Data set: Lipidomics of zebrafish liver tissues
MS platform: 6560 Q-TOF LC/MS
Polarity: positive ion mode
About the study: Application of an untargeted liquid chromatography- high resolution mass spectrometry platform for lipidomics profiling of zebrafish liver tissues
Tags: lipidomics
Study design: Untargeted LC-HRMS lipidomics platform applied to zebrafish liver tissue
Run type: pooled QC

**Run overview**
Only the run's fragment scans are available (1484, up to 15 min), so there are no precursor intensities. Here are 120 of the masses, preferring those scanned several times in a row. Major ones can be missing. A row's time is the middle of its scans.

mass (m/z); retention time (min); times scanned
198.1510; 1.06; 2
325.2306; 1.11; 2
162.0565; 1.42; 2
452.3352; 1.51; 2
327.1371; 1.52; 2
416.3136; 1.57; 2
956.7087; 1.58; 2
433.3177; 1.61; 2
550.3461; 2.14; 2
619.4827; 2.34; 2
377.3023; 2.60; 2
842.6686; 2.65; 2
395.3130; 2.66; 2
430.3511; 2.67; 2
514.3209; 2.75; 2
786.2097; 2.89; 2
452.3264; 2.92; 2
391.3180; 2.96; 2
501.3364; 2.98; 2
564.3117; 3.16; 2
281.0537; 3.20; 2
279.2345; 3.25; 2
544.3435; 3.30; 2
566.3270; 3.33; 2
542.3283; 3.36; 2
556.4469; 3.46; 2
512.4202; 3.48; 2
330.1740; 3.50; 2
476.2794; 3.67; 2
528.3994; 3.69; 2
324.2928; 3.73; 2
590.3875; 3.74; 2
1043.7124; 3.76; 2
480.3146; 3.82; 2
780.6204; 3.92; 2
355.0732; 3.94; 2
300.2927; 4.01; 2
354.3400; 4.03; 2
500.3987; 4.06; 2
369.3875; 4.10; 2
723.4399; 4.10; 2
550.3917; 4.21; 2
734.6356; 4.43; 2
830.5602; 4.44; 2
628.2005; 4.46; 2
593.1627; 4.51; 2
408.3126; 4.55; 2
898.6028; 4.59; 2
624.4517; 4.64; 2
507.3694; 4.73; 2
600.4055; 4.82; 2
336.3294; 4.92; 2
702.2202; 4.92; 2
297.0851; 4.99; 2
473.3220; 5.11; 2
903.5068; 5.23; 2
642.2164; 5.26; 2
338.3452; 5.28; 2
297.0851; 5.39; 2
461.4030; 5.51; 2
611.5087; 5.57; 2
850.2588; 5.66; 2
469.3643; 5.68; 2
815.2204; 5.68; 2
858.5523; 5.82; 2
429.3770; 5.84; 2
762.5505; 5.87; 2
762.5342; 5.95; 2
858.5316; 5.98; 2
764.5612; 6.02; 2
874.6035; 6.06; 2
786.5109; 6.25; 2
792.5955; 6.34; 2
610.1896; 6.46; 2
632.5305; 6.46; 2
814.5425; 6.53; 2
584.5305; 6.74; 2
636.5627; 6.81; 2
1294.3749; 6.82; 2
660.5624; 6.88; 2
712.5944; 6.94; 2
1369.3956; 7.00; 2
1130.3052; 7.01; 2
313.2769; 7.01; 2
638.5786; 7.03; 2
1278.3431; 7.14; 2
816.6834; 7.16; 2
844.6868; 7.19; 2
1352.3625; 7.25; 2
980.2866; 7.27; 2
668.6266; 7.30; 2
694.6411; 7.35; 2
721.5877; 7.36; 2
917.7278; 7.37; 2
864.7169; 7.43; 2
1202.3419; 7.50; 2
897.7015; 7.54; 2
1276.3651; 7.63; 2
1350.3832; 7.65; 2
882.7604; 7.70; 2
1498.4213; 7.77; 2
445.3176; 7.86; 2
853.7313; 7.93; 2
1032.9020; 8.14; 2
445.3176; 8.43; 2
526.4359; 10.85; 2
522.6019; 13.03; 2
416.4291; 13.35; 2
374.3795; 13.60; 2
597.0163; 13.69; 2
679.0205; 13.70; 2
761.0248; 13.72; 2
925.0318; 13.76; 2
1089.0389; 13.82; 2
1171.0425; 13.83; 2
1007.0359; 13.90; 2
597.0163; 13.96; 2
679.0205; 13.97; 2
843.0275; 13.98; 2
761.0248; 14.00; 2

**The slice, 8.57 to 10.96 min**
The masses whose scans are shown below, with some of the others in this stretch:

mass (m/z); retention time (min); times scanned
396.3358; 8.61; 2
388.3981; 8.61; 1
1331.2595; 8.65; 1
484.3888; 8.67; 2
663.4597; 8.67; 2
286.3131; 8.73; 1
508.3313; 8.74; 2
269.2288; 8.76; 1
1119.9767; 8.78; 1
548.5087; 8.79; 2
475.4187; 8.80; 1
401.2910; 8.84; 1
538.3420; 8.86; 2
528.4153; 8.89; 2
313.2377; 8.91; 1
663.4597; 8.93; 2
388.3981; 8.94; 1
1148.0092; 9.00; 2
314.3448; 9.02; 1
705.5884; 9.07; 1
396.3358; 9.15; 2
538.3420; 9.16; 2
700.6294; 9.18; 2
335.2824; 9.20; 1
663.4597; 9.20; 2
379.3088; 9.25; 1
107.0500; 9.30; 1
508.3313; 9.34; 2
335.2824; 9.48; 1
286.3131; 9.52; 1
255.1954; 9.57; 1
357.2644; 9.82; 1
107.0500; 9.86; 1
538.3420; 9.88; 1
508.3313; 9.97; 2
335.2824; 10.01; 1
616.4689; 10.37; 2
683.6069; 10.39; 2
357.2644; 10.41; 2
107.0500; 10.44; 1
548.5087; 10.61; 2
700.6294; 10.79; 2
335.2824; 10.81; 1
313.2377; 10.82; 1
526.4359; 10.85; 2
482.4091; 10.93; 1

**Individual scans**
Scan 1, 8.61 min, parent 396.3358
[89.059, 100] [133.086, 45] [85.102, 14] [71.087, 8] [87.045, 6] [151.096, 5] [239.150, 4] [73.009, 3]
C20H46NO6+; most likely C20H42O6 as [M+NH4]+. No structure assigned.
Candidates for C20H42O6 [M+NH4]+, with the chance of each:
2-[2-[2-[2-(2-decoxyethoxy)ethoxy]ethoxy]ethoxy]ethanol, CCCCCCCCCCOCCOCCOCCOCCOCCO: 0.14
CCCCCCCCC(C)OCCOCCOCCOCCOCCO: 0.13
CCCCCCC(C)CCOCCOCCOCCOCCOCCO: 0.04
CCCCCCCC(CC)OCCOCCOCCOCCOCCO: 0.03
none of these: 0.66
Annotated peaks:
85.102: C6H13+
87.045: C4H7O2+
89.059: C4H9O2+
133.086: C6H13O3+
151.096: C6H15O4+

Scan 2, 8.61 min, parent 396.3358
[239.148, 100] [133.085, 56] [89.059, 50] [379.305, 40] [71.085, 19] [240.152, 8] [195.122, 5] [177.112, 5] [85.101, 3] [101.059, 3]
C20H46NO6+; most likely C20H42O6 as [M+NH4]+. No structure assigned. Likely class: Organooxygen compounds.
Candidates for C20H42O6 [M+NH4]+, with the chance of each:
2-[2-[2-[2-(2-decoxyethoxy)ethoxy]ethoxy]ethoxy]ethanol, CCCCCCCCCCOCCOCCOCCOCCOCCO: 0.56
CCCCC(C)CCCCOCCOCCOCCOCCOCCO: 0.06
CCCCCC(CCC)COCCOCCOCCOCCOCCO: 0.04
none of these: 0.34
Annotated peaks:
71.085: C5H11+
89.059: C4H9O2+
133.085: C6H13O3+
177.112: C8H17O4+
195.122: C8H19O5+
239.148: C10H23O6+
379.305: C20H43O6+

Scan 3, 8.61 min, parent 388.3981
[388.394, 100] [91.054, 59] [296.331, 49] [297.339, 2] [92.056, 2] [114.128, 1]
N-Benzyldimethylstearyl ammonium, CCCCCCCCCCCCCCCCCC[N+](C)(C)Cc1ccccc1 or a close isomer (C27H50N, [M]+).
Annotated peaks:
91.054: C7H7+
296.331: C20H42N+
388.394: C27H50N+ (precursor)

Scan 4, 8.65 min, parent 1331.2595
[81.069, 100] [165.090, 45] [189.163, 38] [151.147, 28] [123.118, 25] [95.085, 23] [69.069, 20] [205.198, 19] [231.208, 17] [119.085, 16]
Fragments with one fitting formula: 119.085 C9H11+, 81.069 C6H9+.

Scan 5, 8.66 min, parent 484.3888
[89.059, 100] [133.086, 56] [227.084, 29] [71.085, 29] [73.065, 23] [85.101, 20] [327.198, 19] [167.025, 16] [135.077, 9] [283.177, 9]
C24H54NO8+; most likely C24H50O8 as [M+NH4]+. No structure assigned.
Annotated peaks:
71.085: C5H11+
73.065: C4H9O+
85.101: C6H13+
89.059: C4H9O2+
133.086: C6H13O3+

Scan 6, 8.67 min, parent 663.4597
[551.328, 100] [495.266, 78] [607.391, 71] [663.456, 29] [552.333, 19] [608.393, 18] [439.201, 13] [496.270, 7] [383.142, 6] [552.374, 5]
C42H63O4P, seen as [M+H]+. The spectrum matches Tris(2,4-di-tert-butylphenyl)phosphate, CC(C)(C)c1ccc(OP(=O)(Oc2ccc(C(C)(C)C)cc2C(C)(C)C)Oc2ccc(C(C)(C)C)cc2C(C)(C)C)c(C(C)(C)C)c1 (MSI level 2).
Annotated peaks:
495.266: C30H40O4P+
551.328: C34H48O4P+
607.391: C38H56O4P+
663.456: C42H64O4P+ (precursor)

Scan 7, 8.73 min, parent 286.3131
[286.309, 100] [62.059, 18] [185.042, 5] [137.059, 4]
C18H40NO+; most likely C18H39NO as [M+H]+. No structure assigned.
Annotated peaks:
62.059: C2H8NO+
286.309: C18H40NO+ (precursor)

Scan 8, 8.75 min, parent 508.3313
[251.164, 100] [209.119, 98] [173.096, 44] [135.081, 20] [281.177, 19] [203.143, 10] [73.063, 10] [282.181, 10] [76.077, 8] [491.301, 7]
Ion formula C28H46NO7+; adduct and structure open.
Annotated peaks:
135.081: C9H11O+
173.096: C12H13O+
203.143: C14H19O+
209.119: C15H15N+•
251.164: C15H23O3+

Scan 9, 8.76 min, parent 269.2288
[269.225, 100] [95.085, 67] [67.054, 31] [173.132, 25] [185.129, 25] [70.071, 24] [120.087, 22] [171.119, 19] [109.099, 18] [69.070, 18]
Ion formula C20H29+; adduct and structure open.

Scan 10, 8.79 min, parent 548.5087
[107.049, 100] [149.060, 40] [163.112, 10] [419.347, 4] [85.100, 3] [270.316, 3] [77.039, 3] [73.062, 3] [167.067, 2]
Irganox 1076, CCCCCCCCCCCCCCCCCCOC(=O)CCc1cc(C(C)(C)C)c(O)c(C(C)(C)C)c1 or a close isomer (C35H62O3, [M+NH4]+).
Candidates for C35H62O3 [M+NH4]+, with the chance of each:
Irganox 1076, CCCCCCCCCCCCCCCCCCOC(=O)CCc1cc(C(C)(C)C)c(O)c(C(C)(C)C)c1: 0.40
none of these: 0.60
Annotated peaks:
107.049: C7H7O+
149.060: C9H9O2+
163.112: C11H15O+

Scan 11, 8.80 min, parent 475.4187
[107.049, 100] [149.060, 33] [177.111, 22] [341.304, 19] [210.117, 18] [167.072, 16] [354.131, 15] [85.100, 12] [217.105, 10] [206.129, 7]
Tentative composition C31H55O3+.
Candidates for C31H54O3 [M+H]+, with the chance of each:
octadecyl 3-(3-tert-butyl-4-hydroxyphenyl)propanoate, CCCCCCCCCCCCCCCCCCOC(=O)CCc1ccc(O)c(C(C)(C)C)c1: 0.17
CCCCCCCCCCCCCCCCCCCCCCOC(=O)CCc1ccc(O)cc1 (in silico): 0.08
CCCCCCCCCCCCCCCCCCCCCC(=O)OCCCc1ccc(O)cc1: 0.06
octadecyl 3-(3-butan-2-yl-4-hydroxyphenyl)propanoate, CCCCCCCCCCCCCCCCCCOC(=O)CCc1ccc(O)c(C(C)CC)c1: 0.05
none of these: 0.64
Annotated peaks:
85.100: C6H13+
107.049: C7H7O+
149.060: C9H9O2+
341.304: C21H41O3+

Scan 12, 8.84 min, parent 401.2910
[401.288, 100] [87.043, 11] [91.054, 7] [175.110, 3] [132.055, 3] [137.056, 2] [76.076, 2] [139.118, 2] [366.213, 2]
C20H42NaO6+; most likely C20H42O6 as [M+Na]+. No structure assigned. Likely class: Organooxygen compounds. This ion alone may not settle the call.
Annotated peaks:
87.043: C4H7O2+
91.054: C7H7+
175.110: C12H15O+
401.288: C20H42NaO6+ (precursor)

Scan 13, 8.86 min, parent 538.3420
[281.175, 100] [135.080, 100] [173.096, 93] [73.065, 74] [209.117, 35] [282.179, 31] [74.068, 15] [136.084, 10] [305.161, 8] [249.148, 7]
C29H48NO8+; most likely C29H44O8 as [M+NH4]+. No structure assigned.
Candidates for C29H44O8 [M+NH4]+, with the chance of each:
COCC(C)OCC(O)COc1ccc(C(C)(C)c2ccc(OCC(O)COC(C)COC)cc2)cc1 (in silico): 0.19
none of these: 0.81
Annotated peaks:
73.065: C4H9O+
135.080: C9H11O+
173.096: C12H13O+
209.117: C12H17O3+
249.148: C15H21O3+
281.175: C16H25O4+

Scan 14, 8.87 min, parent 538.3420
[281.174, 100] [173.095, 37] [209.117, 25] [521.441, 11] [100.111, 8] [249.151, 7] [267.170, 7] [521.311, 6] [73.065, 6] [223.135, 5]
C29H48NO8+; most likely C29H44O8 as [M+NH4]+. No structure assigned. Likely class: Benzene and substituted derivatives.
Candidates for C29H44O8 [M+NH4]+, with the chance of each:
COCC(C)OCC(O)COc1ccc(C(C)(C)c2ccc(OCC(O)COC(C)COC)cc2)cc1 (in silico): 0.20
none of these: 0.80
Annotated peaks:
73.065: C4H9O+
173.095: C12H13O+
209.117: C12H17O3+
281.174: C16H25O4+
521.311: C29H45O8+

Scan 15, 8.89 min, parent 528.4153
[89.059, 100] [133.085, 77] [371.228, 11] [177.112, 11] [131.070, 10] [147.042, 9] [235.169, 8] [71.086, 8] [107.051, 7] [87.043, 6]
C26H58NO9+; most likely C26H54O9 as [M+NH4]+. No structure assigned.
Candidates for C26H54O9 [M+NH4]+, with the chance of each:
CCCCCCCCCCOCCOCCOCCOCCOCCOCCOCCOCCO: 0.09
CCCCCCC(CCC)OCCOCCOCCOCCOCCOCCOCCOCCO: 0.07
CCCCCCCCC(C)OCCOCCOCCOCCOCCOCCOCCOCCO (in silico): 0.04
none of these: 0.80
Annotated peaks:
71.086: C5H11+
89.059: C4H9O2+
131.070: C6H11O3+
133.085: C6H13O3+
177.112: C8H17O4+
235.169: C15H23O2+

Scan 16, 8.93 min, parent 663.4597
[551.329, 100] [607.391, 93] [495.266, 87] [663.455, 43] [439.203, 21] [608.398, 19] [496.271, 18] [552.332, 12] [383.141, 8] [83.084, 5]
Tris(2,4-di-tert-butylphenyl)phosphate, C42H63O4P, [M+H]+, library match (level 2). SMILES CC(C)(C)c1ccc(OP(=O)(Oc2ccc(C(C)(C)C)cc2C(C)(C)C)Oc2ccc(C(C)(C)C)cc2C(C)(C)C)c(C(C)(C)C)c1.
Annotated peaks:
383.141: C22H24O4P+
439.203: C26H32O4P+
607.391: C38H56O4P+
663.455: C42H64O4P+ (precursor)

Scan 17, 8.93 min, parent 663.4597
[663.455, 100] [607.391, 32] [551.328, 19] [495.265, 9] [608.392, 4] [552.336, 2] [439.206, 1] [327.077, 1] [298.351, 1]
Level 3: C42H63O4P | [M+H]+ | Tris(2,4-di-tert-butylphenyl)phosphate or isomer | CC(C)(C)c1ccc(OP(=O)(Oc2ccc(C(C)(C)C)cc2C(C)(C)C)Oc2ccc(C(C)(C)C)cc2C(C)(C)C)c(C(C)(C)C)c1.
Annotated peaks:
327.077: C18H16O4P+
495.265: C30H40O4P+
551.328: C34H48O4P+
607.391: C38H56O4P+
663.455: C42H64O4P+ (precursor)

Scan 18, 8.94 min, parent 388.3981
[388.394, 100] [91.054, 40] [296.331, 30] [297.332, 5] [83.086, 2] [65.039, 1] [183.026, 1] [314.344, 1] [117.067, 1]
N-Benzyldimethylstearyl ammonium, CCCCCCCCCCCCCCCCCC[N+](C)(C)Cc1ccccc1 or a close isomer (C27H50N, [M]+). Likely class: Benzene and substituted derivatives.
Annotated peaks:
83.086: C6H11+
91.054: C7H7+
296.331: C20H42N+
388.394: C27H50N+ (precursor)

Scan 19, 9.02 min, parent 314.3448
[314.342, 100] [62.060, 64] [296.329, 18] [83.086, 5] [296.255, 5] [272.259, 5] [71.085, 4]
Ion formula C20H44NO+; adduct and structure open.
Annotated peaks:
62.060: C2H8NO+
71.085: C5H11+
83.086: C6H11+
314.342: C20H44NO+ (precursor)

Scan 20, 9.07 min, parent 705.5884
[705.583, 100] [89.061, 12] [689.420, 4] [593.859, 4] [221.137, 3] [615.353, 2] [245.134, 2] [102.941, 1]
Tentative composition C42H82NaO4S+. This ion alone may not settle the call.

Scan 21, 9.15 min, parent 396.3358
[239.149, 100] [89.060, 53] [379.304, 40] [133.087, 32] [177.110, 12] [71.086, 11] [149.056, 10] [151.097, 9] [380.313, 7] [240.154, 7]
Ion formula C20H46NO6+; adduct and structure open.
Annotated peaks:
71.086: C5H11+
89.060: C4H9O2+
151.097: C6H15O4+
239.149: C10H23O6+
379.304: C20H43O6+

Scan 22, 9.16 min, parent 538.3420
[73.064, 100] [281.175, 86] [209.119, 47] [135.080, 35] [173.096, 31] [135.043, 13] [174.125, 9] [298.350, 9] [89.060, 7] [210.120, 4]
Ion formula C29H48NO8+; adduct and structure open.
Annotated peaks:
73.064: C4H9O+
135.043: C8H7O2+
135.080: C9H11O+
173.096: C12H13O+
209.119: C15H15N+•
281.175: C16H25O4+

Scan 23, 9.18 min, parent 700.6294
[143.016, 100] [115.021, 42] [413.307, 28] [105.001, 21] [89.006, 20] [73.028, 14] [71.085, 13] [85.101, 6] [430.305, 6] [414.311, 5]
Fragments with one fitting formula: 85.101 C6H13+, 73.028 C3H5O2+, 71.085 C5H11+.

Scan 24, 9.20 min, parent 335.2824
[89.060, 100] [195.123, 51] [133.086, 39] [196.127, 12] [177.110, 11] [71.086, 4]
C18H39O5+; most likely C18H38O5 as [M+H]+. No structure assigned.
Candidates for C18H38O5 [M+H]+, with the chance of each:
2-[2-[2-(2-decan-2-yloxyethoxy)ethoxy]ethoxy]ethanol, CCCCCCCCC(C)OCCOCCOCCOCCO: 0.09
2-[2-[2-(2-decoxyethoxy)ethoxy]ethoxy]ethanol, CCCCCCCCCCOCCOCCOCCOCCO: 0.09
none of these: 0.82
Annotated peaks:
71.086: C5H11+
195.123: C8H19O5+

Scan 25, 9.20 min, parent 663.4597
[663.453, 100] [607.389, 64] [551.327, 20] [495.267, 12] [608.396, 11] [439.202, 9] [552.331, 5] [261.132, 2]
C42H63O4P, [M+H]+: Tris(2,4-di-tert-butylphenyl)phosphate or an isomer (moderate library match). CC(C)(C)c1ccc(OP(=O)(Oc2ccc(C(C)(C)C)cc2C(C)(C)C)Oc2ccc(C(C)(C)C)cc2C(C)(C)C)c(C(C)(C)C)c1.
Annotated peaks:
439.202: C26H32O4P+
551.327: C34H48O4P+
607.389: C38H56O4P+
608.396: C38H57O4P+•
663.453: C42H64O4P+ (precursor)

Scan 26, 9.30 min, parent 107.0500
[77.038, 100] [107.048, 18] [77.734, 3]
Tentative composition C7H7O+. May be an in-source fragment.
Annotated peaks:
77.038: C6H5+
107.048: C7H7O+ (precursor)

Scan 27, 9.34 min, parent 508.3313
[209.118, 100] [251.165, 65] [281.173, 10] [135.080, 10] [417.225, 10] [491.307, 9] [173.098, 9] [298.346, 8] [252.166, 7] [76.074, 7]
Ion formula C28H46NO7+; adduct and structure open. This scan alone may not settle the call.
Annotated peaks:
135.080: C9H11O+
209.118: C12H17O3+
251.165: C18H21N+•
281.173: C16H25O4+

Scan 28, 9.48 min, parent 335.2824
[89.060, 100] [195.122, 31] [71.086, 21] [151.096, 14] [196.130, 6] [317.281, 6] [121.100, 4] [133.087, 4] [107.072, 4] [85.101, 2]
[M+H]+ of C18H38O5; a weak lead is 2-[2-[2-(2-decoxyethoxy)ethoxy]ethoxy]ethanol, CCCCCCCCCCOCCOCCOCCOCCO or something close to it.
Candidates for C18H38O5 [M+H]+, with the chance of each:
2-[2-[2-(2-decoxyethoxy)ethoxy]ethoxy]ethanol, CCCCCCCCCCOCCOCCOCCOCCO: 0.39
none of these: 0.61
Annotated peaks:
71.086: C5H11+
121.100: C9H13+
151.096: C6H15O4+
195.122: C8H19O5+

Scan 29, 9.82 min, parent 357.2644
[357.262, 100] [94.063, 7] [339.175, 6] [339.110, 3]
Ion formula C18H38NaO5+; adduct and structure open. This ion alone may not settle the call.

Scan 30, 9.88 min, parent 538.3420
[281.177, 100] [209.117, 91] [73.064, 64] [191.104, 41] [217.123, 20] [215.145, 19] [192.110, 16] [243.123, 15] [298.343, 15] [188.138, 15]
Ion formula C29H48NO8+; adduct and structure open. This scan alone may not settle the call.
Annotated peaks:
73.064: C4H9O+
209.117: C12H17O3+
243.123: C12H19O5+
281.177: C19H23NO+•

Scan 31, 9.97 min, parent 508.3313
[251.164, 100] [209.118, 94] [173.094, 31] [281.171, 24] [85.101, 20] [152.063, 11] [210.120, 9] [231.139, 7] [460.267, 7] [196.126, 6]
C28H46NO7+; most likely C28H42O7 as [M+NH4]+. No structure assigned. This scan alone may not settle the call.
Candidates for C28H42O7 [M+NH4]+, with the chance of each:
COCC(C)OCC(O)COc1ccc(C(C)(C)c2ccc(OCC(O)COC(C)C)cc2)cc1 (in silico): 0.14
none of these: 0.86
Annotated peaks:
85.101: C6H13+
209.118: C12H17O3+
251.164: C15H23O3+

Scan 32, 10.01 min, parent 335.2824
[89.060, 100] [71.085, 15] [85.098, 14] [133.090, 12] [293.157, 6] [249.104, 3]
[M+H]+ of C18H38O5; a weak lead is 2-[2-[2-(2-decoxyethoxy)ethoxy]ethoxy]ethanol, CCCCCCCCCCOCCOCCOCCOCCO or something close to it.
Candidates for C18H38O5 [M+H]+, with the chance of each:
2-[2-[2-(2-decoxyethoxy)ethoxy]ethoxy]ethanol, CCCCCCCCCCOCCOCCOCCOCCO: 0.39
none of these: 0.61
Annotated peaks:
71.085: C5H11+

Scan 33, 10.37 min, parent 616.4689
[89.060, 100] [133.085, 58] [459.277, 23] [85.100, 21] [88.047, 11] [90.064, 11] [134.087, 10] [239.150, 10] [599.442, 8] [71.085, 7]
[M+NH4]+ of C30H62O11; a weak lead is CCCCCCCCCCOCCOCCOCCOCCOCCOCCOCCOCCOCCOCCO or something close to it.
Candidates for C30H62O11 [M+NH4]+, with the chance of each:
CCCCCCCCCCOCCOCCOCCOCCOCCOCCOCCOCCOCCOCCO: 0.42
none of these: 0.58
Annotated peaks:
71.085: C5H11+
85.100: C6H13+
89.060: C4H9O2+
133.085: C6H13O3+

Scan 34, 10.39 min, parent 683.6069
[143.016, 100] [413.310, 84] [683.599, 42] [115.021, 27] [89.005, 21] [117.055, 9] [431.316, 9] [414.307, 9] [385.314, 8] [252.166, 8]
[M+H]+ of C42H82O4S; a weak lead is octadecyl 3-(3-octadecoxy-3-oxopropyl)sulfanylpropanoate, CCCCCCCCCCCCCCCCCCOC(=O)CCSCCC(=O)OCCCCCCCCCCCCCCCCCC or something close to it.
Annotated peaks:
89.005: C3H5OS+
115.021: C5H7OS+
117.055: C5H9O3+
143.016: C6H7O2S+
385.314: C23H45O2S+
683.599: C42H83O4S+ (precursor)

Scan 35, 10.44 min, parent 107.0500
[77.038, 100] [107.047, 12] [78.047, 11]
Ion formula C7H7O+; adduct and structure open. This scan alone may not settle the call.
Annotated peaks:
77.038: C6H5+

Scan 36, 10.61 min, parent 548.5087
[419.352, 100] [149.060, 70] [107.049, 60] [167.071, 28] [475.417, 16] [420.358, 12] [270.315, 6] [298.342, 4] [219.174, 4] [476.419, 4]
Likely Irganox 1076, CCCCCCCCCCCCCCCCCCOC(=O)CCc1cc(C(C)(C)C)c(O)c(C(C)(C)C)c1 or a close isomer (C35H62O3, [M+NH4]+).
Annotated peaks:
107.049: C7H7O+
149.060: C9H9O2+
167.071: C9H11O3+
219.174: C15H23O+
270.315: C18H40N+
419.352: C27H47O3+

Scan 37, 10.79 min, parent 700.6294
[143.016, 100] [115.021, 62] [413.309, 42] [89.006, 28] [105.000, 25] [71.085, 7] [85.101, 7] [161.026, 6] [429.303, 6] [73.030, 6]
Fragments with one fitting formula: 85.101 C6H13+, 71.085 C5H11+.

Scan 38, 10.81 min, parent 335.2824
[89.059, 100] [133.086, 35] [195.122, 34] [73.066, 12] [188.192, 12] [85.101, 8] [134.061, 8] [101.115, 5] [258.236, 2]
Tentative composition C18H39O5+. This ion alone may not settle the call.
Annotated peaks:
85.101: C6H13+
195.122: C8H19O5+

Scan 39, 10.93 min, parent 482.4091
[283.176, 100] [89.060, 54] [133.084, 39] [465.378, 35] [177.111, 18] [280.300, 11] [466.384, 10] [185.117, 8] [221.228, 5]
C25H56NO7+; most likely C25H52O7 as [M+NH4]+. No structure assigned.

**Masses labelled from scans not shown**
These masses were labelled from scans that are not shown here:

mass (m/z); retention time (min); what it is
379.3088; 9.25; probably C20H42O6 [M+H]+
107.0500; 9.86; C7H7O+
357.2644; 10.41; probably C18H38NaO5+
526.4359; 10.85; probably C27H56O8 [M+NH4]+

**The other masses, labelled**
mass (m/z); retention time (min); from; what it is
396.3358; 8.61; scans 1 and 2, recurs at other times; probably C20H42O6 [M+NH4]+ (perhaps background, or a peak's tail)
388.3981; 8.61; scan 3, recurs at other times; N-Benzyldimethylstearyl ammonium or an isomer, C27H50N [M]+, usually a lab contaminant (perhaps background, or a peak's tail)
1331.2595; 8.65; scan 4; unassigned
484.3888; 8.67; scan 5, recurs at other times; probably C24H50O8 [M+NH4]+ (perhaps background, or a peak's tail)
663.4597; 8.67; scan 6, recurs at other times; putatively Tris(2,4-di-tert-butylphenyl)phosphate, C42H63O4P [M+H]+, usually a lab contaminant (perhaps background, or a peak's tail)
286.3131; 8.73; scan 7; probably C18H39NO [M+H]+
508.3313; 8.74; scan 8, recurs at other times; C28H46NO7+ (perhaps background, or a peak's tail)
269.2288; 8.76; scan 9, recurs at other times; probably C20H29+ (perhaps background, or a peak's tail)
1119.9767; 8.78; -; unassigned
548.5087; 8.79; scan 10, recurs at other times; Irganox 1076 or an isomer, C35H62O3 [M+NH4]+, usually a lab contaminant (perhaps background, or a peak's tail)
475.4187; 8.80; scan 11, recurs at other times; tentatively C31H55O3+ (perhaps background, or a peak's tail)
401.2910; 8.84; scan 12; probably C20H42O6 [M+Na]+
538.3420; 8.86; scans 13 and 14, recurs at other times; probably C29H44O8 [M+NH4]+ (perhaps background, or a peak's tail)
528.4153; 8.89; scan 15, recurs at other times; probably C26H54O9 [M+NH4]+ (perhaps background, or a peak's tail)
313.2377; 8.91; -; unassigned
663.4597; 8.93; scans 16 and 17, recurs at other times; putatively Tris(2,4-di-tert-butylphenyl)phosphate, C42H63O4P [M+H]+, usually a lab contaminant (perhaps background, or a peak's tail)
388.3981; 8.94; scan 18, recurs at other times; N-Benzyldimethylstearyl ammonium or an isomer, C27H50N [M]+, usually a lab contaminant (perhaps background, or a peak's tail)
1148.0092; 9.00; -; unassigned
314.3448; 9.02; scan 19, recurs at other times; C20H44NO+ (perhaps background, or a peak's tail)
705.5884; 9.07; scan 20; tentatively C42H82NaO4S+
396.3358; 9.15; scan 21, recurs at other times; C20H46NO6+ (perhaps background, or a peak's tail)
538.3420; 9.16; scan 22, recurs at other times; C29H48NO8+ (perhaps background, or a peak's tail)
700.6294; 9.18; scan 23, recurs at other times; unassigned (perhaps background, or a peak's tail)
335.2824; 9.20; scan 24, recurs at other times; probably C18H38O5 [M+H]+ (perhaps background, or a peak's tail)
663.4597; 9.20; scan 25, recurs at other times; tentatively Tris(2,4-di-tert-butylphenyl)phosphate or an isomer, C42H63O4P [M+H]+, usually a lab contaminant (perhaps background, or a peak's tail)
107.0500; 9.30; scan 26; tentatively C7H7O+
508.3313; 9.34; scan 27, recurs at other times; probably C28H46NO7+ (perhaps background, or a peak's tail)
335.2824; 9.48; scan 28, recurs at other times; tentatively 2-[2-[2-(2-decoxyethoxy)ethoxy]ethoxy]ethanol or an isomer, C18H38O5 [M+H]+, usually a lab contaminant (perhaps background, or a peak's tail)
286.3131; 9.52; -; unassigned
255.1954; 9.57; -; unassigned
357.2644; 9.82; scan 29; probably C18H38NaO5+
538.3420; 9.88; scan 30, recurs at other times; probably C29H48NO8+ (perhaps background, or a peak's tail)
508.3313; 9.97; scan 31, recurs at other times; probably C28H42O7 [M+NH4]+ (perhaps background, or a peak's tail)
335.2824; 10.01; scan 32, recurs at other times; tentatively 2-[2-[2-(2-decoxyethoxy)ethoxy]ethoxy]ethanol or an isomer, C18H38O5 [M+H]+, usually a lab contaminant (perhaps background, or a peak's tail)
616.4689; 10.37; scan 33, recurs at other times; tentatively CCCCCCCCCCOCCOCCOCCOCCOCCOCCOCCOCCOCCOCCO or an isomer, C30H62O11 [M+NH4]+, usually a lab contaminant (perhaps background, or a peak's tail)
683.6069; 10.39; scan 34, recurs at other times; tentatively octadecyl 3-(3-octadecoxy-3-oxopropyl)sulfanylpropanoate or an isomer, C42H82O4S [M+H]+, usually a lab contaminant (perhaps background, or a peak's tail)
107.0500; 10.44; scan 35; probably C7H7O+
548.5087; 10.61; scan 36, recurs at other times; likely Irganox 1076 or an isomer, C35H62O3 [M+NH4]+, usually a lab contaminant (perhaps background, or a peak's tail)
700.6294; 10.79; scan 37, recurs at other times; unassigned (perhaps background, or a peak's tail)
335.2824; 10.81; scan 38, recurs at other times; tentatively C18H39O5+ (perhaps background, or a peak's tail)
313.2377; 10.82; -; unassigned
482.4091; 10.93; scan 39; probably C25H52O7 [M+NH4]+